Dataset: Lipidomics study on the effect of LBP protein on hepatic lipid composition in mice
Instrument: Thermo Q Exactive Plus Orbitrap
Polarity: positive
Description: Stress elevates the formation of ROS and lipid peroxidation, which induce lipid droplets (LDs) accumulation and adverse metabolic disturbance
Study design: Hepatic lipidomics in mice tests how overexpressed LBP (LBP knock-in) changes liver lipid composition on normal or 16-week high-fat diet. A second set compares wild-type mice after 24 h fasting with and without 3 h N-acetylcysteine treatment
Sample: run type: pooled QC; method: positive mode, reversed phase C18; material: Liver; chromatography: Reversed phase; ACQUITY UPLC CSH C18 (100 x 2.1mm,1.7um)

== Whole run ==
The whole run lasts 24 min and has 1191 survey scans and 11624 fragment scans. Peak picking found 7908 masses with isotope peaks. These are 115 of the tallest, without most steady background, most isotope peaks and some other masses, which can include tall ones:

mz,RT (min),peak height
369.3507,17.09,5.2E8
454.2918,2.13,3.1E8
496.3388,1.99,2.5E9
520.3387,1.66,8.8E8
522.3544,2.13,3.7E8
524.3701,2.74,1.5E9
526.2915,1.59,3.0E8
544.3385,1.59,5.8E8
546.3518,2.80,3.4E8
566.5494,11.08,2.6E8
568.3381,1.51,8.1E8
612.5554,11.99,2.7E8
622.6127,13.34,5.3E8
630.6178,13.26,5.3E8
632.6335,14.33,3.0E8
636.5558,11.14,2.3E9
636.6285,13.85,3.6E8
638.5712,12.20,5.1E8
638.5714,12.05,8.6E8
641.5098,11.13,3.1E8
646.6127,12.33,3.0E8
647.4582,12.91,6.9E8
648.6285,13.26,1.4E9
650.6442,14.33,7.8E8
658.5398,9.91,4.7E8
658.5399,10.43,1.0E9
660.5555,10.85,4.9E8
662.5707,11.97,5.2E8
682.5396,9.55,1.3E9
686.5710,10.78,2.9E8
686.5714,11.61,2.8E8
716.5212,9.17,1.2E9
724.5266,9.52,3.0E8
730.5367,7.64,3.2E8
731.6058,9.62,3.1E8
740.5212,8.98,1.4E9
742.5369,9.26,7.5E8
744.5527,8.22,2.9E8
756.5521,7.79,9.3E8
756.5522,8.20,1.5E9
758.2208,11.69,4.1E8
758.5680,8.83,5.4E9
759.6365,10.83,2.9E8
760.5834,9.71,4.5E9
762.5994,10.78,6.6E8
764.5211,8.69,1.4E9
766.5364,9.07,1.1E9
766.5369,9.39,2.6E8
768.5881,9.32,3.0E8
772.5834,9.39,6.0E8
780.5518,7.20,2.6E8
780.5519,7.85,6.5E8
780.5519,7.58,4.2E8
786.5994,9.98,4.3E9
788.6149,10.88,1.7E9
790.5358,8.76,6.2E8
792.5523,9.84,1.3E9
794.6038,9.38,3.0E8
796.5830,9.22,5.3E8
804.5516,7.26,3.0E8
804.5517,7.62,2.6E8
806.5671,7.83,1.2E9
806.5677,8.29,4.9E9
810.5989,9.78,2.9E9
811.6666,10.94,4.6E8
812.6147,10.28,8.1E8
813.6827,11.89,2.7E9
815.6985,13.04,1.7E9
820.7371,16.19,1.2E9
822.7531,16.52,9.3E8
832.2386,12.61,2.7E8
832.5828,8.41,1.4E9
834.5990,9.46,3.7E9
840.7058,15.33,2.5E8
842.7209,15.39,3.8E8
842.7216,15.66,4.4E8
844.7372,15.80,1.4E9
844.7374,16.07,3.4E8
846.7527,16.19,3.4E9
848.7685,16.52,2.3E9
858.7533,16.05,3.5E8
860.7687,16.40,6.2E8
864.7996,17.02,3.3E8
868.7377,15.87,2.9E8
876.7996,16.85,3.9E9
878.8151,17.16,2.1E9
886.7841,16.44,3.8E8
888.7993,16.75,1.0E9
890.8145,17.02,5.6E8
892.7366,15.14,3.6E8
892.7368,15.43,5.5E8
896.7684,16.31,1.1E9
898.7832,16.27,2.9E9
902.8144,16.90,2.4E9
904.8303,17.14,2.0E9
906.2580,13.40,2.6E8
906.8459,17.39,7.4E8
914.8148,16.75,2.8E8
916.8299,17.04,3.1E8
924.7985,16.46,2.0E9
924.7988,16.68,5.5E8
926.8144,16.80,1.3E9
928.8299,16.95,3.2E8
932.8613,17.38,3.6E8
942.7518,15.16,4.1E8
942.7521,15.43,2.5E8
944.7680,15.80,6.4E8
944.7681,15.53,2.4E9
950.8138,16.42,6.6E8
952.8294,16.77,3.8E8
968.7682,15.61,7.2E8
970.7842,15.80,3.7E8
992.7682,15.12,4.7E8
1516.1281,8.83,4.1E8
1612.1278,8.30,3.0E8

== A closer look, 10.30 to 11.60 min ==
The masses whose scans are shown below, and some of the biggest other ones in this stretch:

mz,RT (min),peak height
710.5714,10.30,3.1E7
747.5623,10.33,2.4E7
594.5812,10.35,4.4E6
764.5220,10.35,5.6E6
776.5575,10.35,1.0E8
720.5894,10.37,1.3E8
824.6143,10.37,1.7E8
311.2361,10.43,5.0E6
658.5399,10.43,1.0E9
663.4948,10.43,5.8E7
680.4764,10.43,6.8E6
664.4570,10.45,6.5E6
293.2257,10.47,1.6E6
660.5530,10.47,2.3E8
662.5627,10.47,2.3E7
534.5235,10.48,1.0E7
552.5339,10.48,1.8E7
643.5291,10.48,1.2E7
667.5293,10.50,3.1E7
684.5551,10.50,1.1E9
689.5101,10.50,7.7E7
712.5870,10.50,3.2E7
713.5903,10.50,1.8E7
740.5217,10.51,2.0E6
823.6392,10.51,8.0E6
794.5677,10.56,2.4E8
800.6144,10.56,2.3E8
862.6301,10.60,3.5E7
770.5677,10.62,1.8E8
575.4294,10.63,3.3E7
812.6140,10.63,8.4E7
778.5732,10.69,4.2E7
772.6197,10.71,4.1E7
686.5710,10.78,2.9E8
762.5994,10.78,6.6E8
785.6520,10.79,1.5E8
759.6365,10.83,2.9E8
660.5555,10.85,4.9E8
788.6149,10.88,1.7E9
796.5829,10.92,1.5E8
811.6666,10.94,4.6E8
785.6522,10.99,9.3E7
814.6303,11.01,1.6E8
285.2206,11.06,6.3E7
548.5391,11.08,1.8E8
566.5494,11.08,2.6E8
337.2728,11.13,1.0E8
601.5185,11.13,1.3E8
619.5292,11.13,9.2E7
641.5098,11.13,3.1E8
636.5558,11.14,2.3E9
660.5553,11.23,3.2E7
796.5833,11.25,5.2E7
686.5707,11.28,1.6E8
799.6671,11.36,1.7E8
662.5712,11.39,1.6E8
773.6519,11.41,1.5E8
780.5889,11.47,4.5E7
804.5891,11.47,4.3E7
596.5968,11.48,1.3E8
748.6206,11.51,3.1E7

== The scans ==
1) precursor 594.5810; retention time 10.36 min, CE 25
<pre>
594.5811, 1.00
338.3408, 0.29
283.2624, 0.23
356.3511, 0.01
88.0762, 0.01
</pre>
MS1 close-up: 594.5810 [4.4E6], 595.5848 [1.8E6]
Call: Composition C38H76NO3+; not identified further.

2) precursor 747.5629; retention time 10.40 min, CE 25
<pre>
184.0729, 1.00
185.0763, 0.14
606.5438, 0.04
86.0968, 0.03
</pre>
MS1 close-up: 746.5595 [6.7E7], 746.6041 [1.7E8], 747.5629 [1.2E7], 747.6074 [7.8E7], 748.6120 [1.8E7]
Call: Best ion formula, uncertain: C40H80N2O8P+. The spectrum may be mixed.
Assigned peaks: 184.0729 C5H15NO4P+

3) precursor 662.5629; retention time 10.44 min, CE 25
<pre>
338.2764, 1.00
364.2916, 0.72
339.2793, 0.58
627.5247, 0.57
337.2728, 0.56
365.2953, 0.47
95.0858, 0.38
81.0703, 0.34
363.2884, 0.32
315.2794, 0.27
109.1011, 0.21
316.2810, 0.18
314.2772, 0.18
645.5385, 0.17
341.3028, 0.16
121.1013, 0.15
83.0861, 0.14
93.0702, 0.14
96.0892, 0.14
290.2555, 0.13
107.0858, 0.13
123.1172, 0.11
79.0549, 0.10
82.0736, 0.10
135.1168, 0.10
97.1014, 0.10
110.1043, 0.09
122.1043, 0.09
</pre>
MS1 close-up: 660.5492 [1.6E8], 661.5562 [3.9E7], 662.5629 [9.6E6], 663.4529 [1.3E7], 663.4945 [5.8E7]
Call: Best ion formula, uncertain: C41H74NO5+. The selected precursor is its M+2 isotope peak.

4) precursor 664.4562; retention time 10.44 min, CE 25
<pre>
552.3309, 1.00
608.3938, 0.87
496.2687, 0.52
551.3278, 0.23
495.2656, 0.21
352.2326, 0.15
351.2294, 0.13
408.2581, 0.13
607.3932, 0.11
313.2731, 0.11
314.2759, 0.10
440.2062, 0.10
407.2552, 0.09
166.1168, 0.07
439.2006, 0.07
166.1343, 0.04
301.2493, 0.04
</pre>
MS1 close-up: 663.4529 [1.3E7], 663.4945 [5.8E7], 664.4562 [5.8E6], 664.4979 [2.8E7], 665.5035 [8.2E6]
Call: Composition C42H64O4P+; not identified further. The selected precursor is its M+1 isotope peak. The spectrum may be mixed.

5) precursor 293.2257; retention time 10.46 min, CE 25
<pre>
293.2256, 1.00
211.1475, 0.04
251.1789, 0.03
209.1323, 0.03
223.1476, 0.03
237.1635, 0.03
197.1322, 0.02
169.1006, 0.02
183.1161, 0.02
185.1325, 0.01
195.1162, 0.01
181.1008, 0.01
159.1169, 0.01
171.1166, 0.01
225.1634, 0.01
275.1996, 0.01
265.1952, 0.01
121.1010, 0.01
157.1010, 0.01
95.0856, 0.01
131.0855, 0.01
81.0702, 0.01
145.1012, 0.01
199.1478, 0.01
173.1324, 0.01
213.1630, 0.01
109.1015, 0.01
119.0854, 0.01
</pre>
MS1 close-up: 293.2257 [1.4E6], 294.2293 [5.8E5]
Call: Composition C22H29+; not identified further. Another ion of the same compound would help confirm this. (p = 0.97).
Assigned peaks: 81.0702 C6H9+ | 95.0856 C7H11+ | 109.1015 C8H13+ | 119.0854 C9H11+ | 121.1010 C9H13+ | 131.0855 C10H11+ | 145.1012 C11H13+ | 157.1010 C12H13+ | 159.1169 C12H15+ | 169.1006 C13H13+ | 171.1166 C13H15+ | 173.1324 C13H17+ | 181.1008 C14H13+ | 185.1325 C14H17+ | 197.1322 C15H17+ (C7H12 lost) | 199.1478 C15H19+ (C7H10 lost) | 209.1323 C16H17+ (C6H12 lost) | 225.1634 C17H21+ (C5H8 lost) | 237.1635 C18H21+ (C4H8 lost) | 251.1789 C19H23+ (C3H6 lost) | 265.1952 C20H25+ (C2H4 lost) | 293.2256 C22H29+ precursor

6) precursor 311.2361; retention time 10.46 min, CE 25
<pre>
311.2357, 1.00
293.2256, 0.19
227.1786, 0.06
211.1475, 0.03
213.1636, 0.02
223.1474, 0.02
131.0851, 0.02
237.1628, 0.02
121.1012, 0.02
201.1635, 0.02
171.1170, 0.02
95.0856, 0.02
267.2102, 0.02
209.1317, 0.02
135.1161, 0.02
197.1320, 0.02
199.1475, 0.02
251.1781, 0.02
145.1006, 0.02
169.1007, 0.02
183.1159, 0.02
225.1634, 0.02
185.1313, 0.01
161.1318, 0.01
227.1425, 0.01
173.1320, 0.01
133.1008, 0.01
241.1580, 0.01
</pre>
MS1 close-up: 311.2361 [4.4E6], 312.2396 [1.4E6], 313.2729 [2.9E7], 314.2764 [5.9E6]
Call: Neutral losses: H2O to 293.2256. By mass alone: 171.1170 C13H15+, 133.1008 C10H13+, 131.0851 C10H11+, 121.1012 C9H13+, 95.0856 C7H11+. No confident formula. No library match.

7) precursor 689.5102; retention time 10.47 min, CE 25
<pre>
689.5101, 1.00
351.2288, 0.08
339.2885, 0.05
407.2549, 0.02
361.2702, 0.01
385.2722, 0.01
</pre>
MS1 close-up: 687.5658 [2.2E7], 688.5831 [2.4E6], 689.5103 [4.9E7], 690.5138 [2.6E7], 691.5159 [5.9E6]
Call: Best ion formula, uncertain: C43H70NaO5+.
Assigned peaks: 339.2885 C19H40NaO3+ | 351.2288 C22H32NaO2+ | 385.2722 C23H38NaO3+ | 407.2549 C25H36NaO3+ | 689.5101 C43H70NaO5+ precursor

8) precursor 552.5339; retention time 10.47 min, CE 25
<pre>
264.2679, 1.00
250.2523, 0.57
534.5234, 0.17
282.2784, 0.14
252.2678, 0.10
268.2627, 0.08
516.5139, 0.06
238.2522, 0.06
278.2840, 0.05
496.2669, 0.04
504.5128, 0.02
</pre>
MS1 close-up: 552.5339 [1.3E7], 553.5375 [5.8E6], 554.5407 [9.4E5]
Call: Lipid: Cer 35:1;O2 (C35H69NO3, [M+H]+).
Assigned peaks: 278.2840 C19H36N+ | 516.5139 C35H66NO+ (2 H2O lost) | 534.5234 C35H68NO2+ (H2O lost)

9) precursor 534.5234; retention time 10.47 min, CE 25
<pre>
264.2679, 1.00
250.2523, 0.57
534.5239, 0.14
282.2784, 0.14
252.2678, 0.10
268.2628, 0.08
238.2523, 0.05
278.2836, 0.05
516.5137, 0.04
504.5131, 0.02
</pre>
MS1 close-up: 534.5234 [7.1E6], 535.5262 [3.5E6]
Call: Comes out with scan 8, and together they fit one molecule, C35H69NO3, as [M+H]+ there and [M+H-H2O]+ here. The ion is then C35H68NO2+.

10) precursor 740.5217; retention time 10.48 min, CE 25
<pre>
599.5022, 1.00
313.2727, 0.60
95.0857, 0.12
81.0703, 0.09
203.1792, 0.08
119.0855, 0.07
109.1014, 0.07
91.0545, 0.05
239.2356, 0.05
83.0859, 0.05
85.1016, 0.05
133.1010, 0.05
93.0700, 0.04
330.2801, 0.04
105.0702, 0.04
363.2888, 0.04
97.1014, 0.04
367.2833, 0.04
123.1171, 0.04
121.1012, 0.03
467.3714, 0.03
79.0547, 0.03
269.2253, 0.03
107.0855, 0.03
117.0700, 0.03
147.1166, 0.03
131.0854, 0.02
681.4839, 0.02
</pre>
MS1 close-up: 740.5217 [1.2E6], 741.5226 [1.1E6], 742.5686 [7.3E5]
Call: By mass alone: 119.0855 C9H11+, 109.1014 C8H13+, 95.0857 C7H11+, 91.0545 C7H7+, 83.0859 C6H11+, 81.0703 C6H9+. No confident formula. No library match.

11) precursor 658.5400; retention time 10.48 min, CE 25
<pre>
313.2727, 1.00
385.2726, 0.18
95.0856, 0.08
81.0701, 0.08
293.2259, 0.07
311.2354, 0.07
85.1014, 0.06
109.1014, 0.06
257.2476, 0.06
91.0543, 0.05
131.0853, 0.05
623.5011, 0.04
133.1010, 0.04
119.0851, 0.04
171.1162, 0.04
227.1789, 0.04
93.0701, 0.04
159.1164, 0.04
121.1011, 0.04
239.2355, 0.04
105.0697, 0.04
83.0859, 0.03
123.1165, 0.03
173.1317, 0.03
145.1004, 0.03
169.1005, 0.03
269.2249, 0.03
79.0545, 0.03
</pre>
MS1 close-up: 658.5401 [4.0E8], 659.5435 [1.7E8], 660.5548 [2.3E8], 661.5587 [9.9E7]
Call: Fragments are those of a diacylglycerol. Mass fits DG 16:0_22:6, C41H68O5, as [M+NH4]+.
Assigned peaks: 81.0701 C6H9+ | 85.1014 C6H13+ | 91.0543 C7H7+ | 95.0856 C7H11+ | 109.1014 C8H13+ | 119.0851 C9H11+ | 131.0853 C10H11+ | 133.1010 C10H13+ | 171.1162 C13H15+ | 257.2476 C16H33O2+ | 293.2259 C22H29+

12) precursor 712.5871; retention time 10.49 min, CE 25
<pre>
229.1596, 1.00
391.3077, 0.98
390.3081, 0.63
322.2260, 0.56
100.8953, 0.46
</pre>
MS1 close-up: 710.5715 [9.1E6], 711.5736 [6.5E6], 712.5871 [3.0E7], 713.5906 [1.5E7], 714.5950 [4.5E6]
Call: Best ion formula, uncertain: C45H78NO5+. (p = 0.74). Class: Glycerolipids. A better scan would help confirm this.
Assigned peaks: 229.1596 C16H21O+ | 391.3077 C24H41NO3+•

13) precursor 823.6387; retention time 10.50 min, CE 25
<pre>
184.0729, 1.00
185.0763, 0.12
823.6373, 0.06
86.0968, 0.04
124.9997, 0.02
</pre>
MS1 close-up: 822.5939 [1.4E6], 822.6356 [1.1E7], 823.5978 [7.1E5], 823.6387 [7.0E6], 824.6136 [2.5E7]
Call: [M+H]+ of PC O-40:5, C48H88NO7P. The selected precursor is its M+1 isotope peak. (p = 0.93)

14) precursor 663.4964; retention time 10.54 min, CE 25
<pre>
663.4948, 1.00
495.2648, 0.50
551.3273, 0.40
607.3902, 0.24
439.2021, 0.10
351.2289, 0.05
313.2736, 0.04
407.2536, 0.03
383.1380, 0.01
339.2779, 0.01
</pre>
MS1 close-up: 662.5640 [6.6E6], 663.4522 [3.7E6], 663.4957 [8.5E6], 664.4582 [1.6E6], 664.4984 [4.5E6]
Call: Elutes with scan 11, and the two masses fit one molecule, C41H68O5, as [M+NH4]+ there and [M+Na]+ here. The ion is then C41H68NaO5+.

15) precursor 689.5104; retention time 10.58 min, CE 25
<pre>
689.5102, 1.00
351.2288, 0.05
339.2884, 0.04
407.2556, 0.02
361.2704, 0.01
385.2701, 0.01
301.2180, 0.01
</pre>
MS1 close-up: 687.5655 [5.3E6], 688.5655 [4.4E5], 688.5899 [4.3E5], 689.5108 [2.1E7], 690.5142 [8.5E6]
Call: Best ion formula, uncertain: C43H70NaO5+.
Assigned peaks: 301.2180 C20H29O2+ | 339.2884 C19H40NaO3+ | 351.2288 C22H32NaO2+ | 407.2556 C25H36NaO3+ | 689.5102 C43H70NaO5+ precursor

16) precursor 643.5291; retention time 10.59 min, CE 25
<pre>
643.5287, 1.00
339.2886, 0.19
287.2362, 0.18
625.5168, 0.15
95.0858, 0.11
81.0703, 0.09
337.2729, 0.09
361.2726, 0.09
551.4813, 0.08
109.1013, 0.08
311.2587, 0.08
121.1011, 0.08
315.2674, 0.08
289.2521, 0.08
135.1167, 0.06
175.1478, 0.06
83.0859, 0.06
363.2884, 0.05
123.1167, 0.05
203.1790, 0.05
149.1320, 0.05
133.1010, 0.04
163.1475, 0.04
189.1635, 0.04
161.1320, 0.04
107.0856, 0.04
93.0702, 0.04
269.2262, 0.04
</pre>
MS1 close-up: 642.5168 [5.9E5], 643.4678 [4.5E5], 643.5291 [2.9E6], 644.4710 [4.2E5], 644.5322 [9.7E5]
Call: Best ion formula, uncertain: C41H71O5+. (p = 0.86). Class: Glycerolipids.
Assigned peaks: 81.0703 C6H9+ | 83.0859 C6H11+ | 93.0702 C7H9+ | 95.0858 C7H11+ | 107.0856 C8H11+ | 109.1013 C8H13+ | 121.1011 C9H13+ | 123.1167 C9H15+ | 133.1010 C10H13+ | 135.1167 C10H15+ | 149.1320 C11H17+ | 161.1320 C12H17+ | 175.1478 C13H19+ | 189.1635 C14H21+ | 203.1790 C15H23+ | 269.2262 C20H29+ | 289.2521 C20H33O+ | 311.2587 C19H35O3+ | 337.2729 C21H37O3+ | 551.4813 C38H63O2+ (C3H8O3 lost) | 643.5287 C41H71O5+ precursor

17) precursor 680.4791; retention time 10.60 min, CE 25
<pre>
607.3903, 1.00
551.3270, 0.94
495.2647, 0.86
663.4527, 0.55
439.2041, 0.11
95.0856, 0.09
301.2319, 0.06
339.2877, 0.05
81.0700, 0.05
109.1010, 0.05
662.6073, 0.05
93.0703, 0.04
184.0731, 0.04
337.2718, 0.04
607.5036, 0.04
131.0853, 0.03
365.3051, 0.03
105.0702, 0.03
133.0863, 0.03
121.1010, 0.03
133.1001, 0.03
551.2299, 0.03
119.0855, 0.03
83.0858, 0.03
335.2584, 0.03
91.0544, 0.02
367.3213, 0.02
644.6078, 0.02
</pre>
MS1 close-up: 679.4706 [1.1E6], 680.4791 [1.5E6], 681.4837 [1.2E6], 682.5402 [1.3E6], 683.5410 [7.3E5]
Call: [M+NH4]+ of C42H63O4P; probably Tris(2,4-di-tert-butylphenyl)phosphate, CC(C)(C)c1ccc(OP(=O)(Oc2ccc(C(C)(C)C)cc2C(C)(C)C)Oc2ccc(C(C)(C)C)cc2C(C)(C)C)c(C(C)(C)C)c1 or a near isomer. (p = 0.74).
Structure candidates for C42H63O4P [M+NH4]+, most likely first: Tris(2,4-di-tert-butylphenyl)phosphate, CC(C)(C)c1ccc(OP(=O)(Oc2ccc(C(C)(C)C)cc2C(C)(C)C)Oc2ccc(C(C)(C)C)cc2C(C)(C)C)c(C(C)(C)C)c1 (35%) | tris(3,5-ditert-butylphenyl) phosphate, CC(C)(C)c1cc(OP(=O)(Oc2cc(C(C)(C)C)cc(C(C)(C)C)c2)Oc2cc(C(C)(C)C)cc(C(C)(C)C)c2)cc(C(C)(C)C)c1 (4%) | other (61%)
Assigned peaks: 81.0700 C6H9+ | 93.0703 C7H9+ | 95.0856 C7H11+ | 109.1010 C8H13+ | 184.0731 C5H15NO4P+ | 439.2041 C26H32O4P+ | 495.2647 C30H40O4P+ | 607.3903 C38H56O4P+ (C4H11N lost) | 663.4527 C42H64O4P+ (NH3 lost)

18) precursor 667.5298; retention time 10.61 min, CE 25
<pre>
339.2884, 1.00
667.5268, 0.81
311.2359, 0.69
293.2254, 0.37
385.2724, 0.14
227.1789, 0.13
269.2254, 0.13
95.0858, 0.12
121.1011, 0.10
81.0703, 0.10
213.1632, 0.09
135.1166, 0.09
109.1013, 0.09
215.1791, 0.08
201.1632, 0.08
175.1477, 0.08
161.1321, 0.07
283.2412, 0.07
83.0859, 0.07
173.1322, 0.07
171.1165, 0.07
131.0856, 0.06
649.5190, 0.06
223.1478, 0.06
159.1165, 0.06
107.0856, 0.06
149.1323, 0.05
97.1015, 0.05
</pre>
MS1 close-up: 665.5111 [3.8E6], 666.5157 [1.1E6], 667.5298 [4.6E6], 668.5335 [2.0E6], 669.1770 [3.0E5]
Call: Appears at about the same time as scan 7, and the two masses fit one molecule, C43H70O5, as [M+Na]+ there and [M+H]+ here. Going by this scan only: By mass alone: 173.1322 C13H17+, 171.1165 C13H15+, 159.1165 C12H15+, 149.1323 C11H17+, 135.1166 C10H15+, 131.0856 C10H11+, 121.1011 C9H13+, 109.1013 C8H13+, 107.0856 C8H11+, 97.1015 C7H13+, 95.0858 C7H11+, 83.0859 C6H11+, 81.0703 C6H9+. No confident formula. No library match.

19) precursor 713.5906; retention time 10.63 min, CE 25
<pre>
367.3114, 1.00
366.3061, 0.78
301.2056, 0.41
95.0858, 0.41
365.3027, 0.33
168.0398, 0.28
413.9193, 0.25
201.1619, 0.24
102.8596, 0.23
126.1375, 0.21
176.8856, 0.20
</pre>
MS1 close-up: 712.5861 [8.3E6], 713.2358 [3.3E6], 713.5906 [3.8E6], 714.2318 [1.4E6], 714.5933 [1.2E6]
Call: Best ion formula, uncertain: C45H78NO5+. The selected precursor is its M+1 isotope peak.

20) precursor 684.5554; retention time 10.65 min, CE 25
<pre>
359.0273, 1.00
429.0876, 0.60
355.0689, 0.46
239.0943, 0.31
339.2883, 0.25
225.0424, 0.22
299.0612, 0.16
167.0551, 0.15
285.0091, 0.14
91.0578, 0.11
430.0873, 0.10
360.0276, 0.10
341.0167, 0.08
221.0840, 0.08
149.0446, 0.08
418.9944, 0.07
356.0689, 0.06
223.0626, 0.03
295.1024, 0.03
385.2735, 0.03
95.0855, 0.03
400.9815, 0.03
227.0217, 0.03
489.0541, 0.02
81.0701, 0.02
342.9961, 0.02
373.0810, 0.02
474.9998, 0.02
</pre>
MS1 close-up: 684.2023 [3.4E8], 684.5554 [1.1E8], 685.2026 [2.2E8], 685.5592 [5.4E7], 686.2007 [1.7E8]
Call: Comes out with scan 7, and the two masses fit one molecule, C43H70O5, as [M+Na]+ there and [M+NH4]+ here. Without that clue: Likely siloxane background ion. (p = 0.95) The spectrum may be mixed.

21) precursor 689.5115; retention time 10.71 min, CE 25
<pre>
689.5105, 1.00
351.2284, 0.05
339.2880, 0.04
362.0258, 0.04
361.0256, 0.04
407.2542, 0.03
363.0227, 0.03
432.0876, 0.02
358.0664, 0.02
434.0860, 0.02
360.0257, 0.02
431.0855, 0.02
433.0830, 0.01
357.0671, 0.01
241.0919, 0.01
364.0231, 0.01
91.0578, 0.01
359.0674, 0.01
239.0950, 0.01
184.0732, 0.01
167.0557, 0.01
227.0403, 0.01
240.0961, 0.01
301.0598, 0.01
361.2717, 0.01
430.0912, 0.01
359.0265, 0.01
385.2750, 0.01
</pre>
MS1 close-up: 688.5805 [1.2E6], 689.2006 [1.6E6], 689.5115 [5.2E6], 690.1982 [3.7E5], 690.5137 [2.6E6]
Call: Best ion formula, uncertain: C43H70NaO5+.

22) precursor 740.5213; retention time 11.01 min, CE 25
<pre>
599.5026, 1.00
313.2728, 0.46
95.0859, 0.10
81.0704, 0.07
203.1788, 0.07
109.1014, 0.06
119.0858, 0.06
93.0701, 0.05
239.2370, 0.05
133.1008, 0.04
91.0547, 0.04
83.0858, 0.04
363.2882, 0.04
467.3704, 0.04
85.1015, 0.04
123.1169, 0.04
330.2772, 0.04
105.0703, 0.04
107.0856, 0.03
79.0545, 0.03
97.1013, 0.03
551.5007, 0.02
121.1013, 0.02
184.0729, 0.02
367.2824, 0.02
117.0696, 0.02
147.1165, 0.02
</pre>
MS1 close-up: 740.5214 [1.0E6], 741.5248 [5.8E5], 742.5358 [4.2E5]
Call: Lipid: PE 36:4 (C41H74NO8P, [M+H]+).
Assigned peaks: 81.0704 C6H9+ | 83.0858 C6H11+ | 91.0547 C7H7+ | 93.0701 C7H9+ | 95.0859 C7H11+ | 109.1014 C8H13+ | 119.0858 C9H11+ | 133.1008 C10H13+ | 239.2370 C16H31O+ | 599.5026 C39H67O4+

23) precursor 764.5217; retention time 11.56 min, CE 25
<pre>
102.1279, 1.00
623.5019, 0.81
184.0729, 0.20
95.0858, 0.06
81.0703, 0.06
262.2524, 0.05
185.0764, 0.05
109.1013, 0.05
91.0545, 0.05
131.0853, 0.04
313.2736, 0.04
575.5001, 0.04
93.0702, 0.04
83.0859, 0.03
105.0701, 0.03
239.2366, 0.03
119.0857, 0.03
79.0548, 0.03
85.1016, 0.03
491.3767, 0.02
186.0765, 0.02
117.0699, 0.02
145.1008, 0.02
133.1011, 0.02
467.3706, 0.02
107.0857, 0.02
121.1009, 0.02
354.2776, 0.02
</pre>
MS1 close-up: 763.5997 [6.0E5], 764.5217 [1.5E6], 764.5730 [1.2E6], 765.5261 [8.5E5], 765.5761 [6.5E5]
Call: Composition C43H75NO8P+; not identified further. (p = 0.99). Class: Glycerophospholipids.
Assigned peaks: 81.0703 C6H9+ | 91.0545 C7H7+ | 95.0858 C7H11+ | 102.1279 C6H16N+ | 109.1013 C8H13+ | 184.0729 C5H15NO4P+ | 262.2524 C18H32N+

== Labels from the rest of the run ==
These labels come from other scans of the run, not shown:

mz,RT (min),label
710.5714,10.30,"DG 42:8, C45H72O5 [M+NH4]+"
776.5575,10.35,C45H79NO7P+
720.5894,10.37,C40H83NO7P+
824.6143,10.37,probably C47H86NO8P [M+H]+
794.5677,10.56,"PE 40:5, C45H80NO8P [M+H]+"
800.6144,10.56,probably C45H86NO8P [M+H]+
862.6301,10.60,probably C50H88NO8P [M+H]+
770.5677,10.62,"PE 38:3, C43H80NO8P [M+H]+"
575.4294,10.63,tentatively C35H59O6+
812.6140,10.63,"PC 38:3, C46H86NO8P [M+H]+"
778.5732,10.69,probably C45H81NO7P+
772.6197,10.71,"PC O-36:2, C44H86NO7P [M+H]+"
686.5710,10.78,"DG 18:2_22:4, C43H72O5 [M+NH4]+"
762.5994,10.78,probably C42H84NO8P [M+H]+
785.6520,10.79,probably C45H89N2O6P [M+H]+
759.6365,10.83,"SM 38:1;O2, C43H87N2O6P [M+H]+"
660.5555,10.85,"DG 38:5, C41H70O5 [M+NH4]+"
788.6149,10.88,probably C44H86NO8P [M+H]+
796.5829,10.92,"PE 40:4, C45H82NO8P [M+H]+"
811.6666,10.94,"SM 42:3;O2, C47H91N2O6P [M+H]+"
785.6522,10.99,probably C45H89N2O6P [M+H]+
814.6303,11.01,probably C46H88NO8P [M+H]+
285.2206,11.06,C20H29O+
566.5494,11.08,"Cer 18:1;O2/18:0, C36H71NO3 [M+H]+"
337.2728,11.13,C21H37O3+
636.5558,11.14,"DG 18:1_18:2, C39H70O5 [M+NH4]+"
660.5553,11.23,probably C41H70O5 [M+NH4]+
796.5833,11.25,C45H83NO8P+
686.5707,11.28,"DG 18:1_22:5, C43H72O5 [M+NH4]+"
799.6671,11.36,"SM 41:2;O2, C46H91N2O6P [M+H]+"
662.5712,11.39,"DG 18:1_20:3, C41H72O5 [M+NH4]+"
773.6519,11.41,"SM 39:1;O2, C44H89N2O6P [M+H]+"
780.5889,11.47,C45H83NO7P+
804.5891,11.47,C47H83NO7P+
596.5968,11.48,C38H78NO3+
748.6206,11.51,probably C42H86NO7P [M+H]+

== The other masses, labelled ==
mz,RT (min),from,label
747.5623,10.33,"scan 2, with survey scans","probably an isotope peak of 744.5526, and not the ion that its scan alone suggests"
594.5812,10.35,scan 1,probably C38H76NO3+
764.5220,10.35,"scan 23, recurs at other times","C43H75NO8P+ (perhaps background, or a peak's tail)"
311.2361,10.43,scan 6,unknown
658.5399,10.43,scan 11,"DG 16:0_22:6, C41H68O5 [M+NH4]+"
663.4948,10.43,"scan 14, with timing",probably [M+Na]+ of the molecule that gives 658.5399 (DG 16:0_22:6)
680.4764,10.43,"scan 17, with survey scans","probably an isotope peak of 679.4696, and not the ion that its scan alone suggests"
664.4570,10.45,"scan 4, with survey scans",probably an isotope peak of 663.4531
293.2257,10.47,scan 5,probably C22H29+
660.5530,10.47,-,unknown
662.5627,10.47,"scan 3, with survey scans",probably an isotope peak of 660.5530
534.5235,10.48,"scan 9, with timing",probably [M+H-H2O]+ of the molecule that gives 552.5339 (Cer 35:1;O2)
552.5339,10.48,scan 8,"Cer 35:1;O2, C35H69NO3 [M+H]+"
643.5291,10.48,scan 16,tentatively C41H71O5+
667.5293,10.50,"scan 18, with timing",probably [M+H]+ of the molecule that gives 689.5101 (tentatively C43H70O5)
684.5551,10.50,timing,probably [M+NH4]+ of the molecule that gives 689.5101 (tentatively C43H70O5)
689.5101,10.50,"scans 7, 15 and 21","tentatively C43H70NaO5+, which with 667.5293 and 684.5551 fits [M+Na]+ of C43H70O5"
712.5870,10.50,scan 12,tentatively C45H78NO5+
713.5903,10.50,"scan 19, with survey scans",probably an isotope peak of 712.5870
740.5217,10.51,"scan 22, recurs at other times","PE 36:4, C41H74NO8P [M+H]+ (perhaps background, or a peak's tail)"
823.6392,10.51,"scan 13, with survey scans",probably an isotope peak of 822.6354
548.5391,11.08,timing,probably [M+H-H2O]+ of the molecule that gives 566.5494 (Cer 18:1;O2/18:0)
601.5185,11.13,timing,probably [M+H-H2O]+ of the molecule that gives 636.5558 (DG 18:1_18:2)
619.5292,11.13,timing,probably [M+H]+ of the molecule that gives 636.5558 (DG 18:1_18:2)
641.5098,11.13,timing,probably [M+Na]+ of the molecule that gives 636.5558 (DG 18:1_18:2)

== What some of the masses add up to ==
- At 10.43 min, 2 masses probably come from one molecule, DG 16:0_22:6 (C41H68O5): 658.5399 [M+NH4]+ and 663.4948 [M+Na]+.
- At 10.48 min, 2 masses probably come from one molecule, Cer 35:1;O2 (C35H69NO3): 552.5339 [M+H]+ and 534.5235 [M+H-H2O]+.
- At 10.50 min, 3 masses probably come from one molecule, C43H70O5: 689.5101 [M+Na]+, 667.5293 [M+H]+ and 684.5551 [M+NH4]+.
- At 11.08 min, 2 masses probably come from one molecule, Cer 18:1;O2/18:0 (C36H71NO3): 566.5494 [M+H]+ and 548.5391 [M+H-H2O]+.
- At 11.14 min, 4 masses probably come from one molecule, DG 18:1_18:2 (C39H70O5): 636.5558 [M+NH4]+, 619.5292 [M+H]+, 641.5098 [M+Na]+ and 601.5185 [M+H-H2O]+.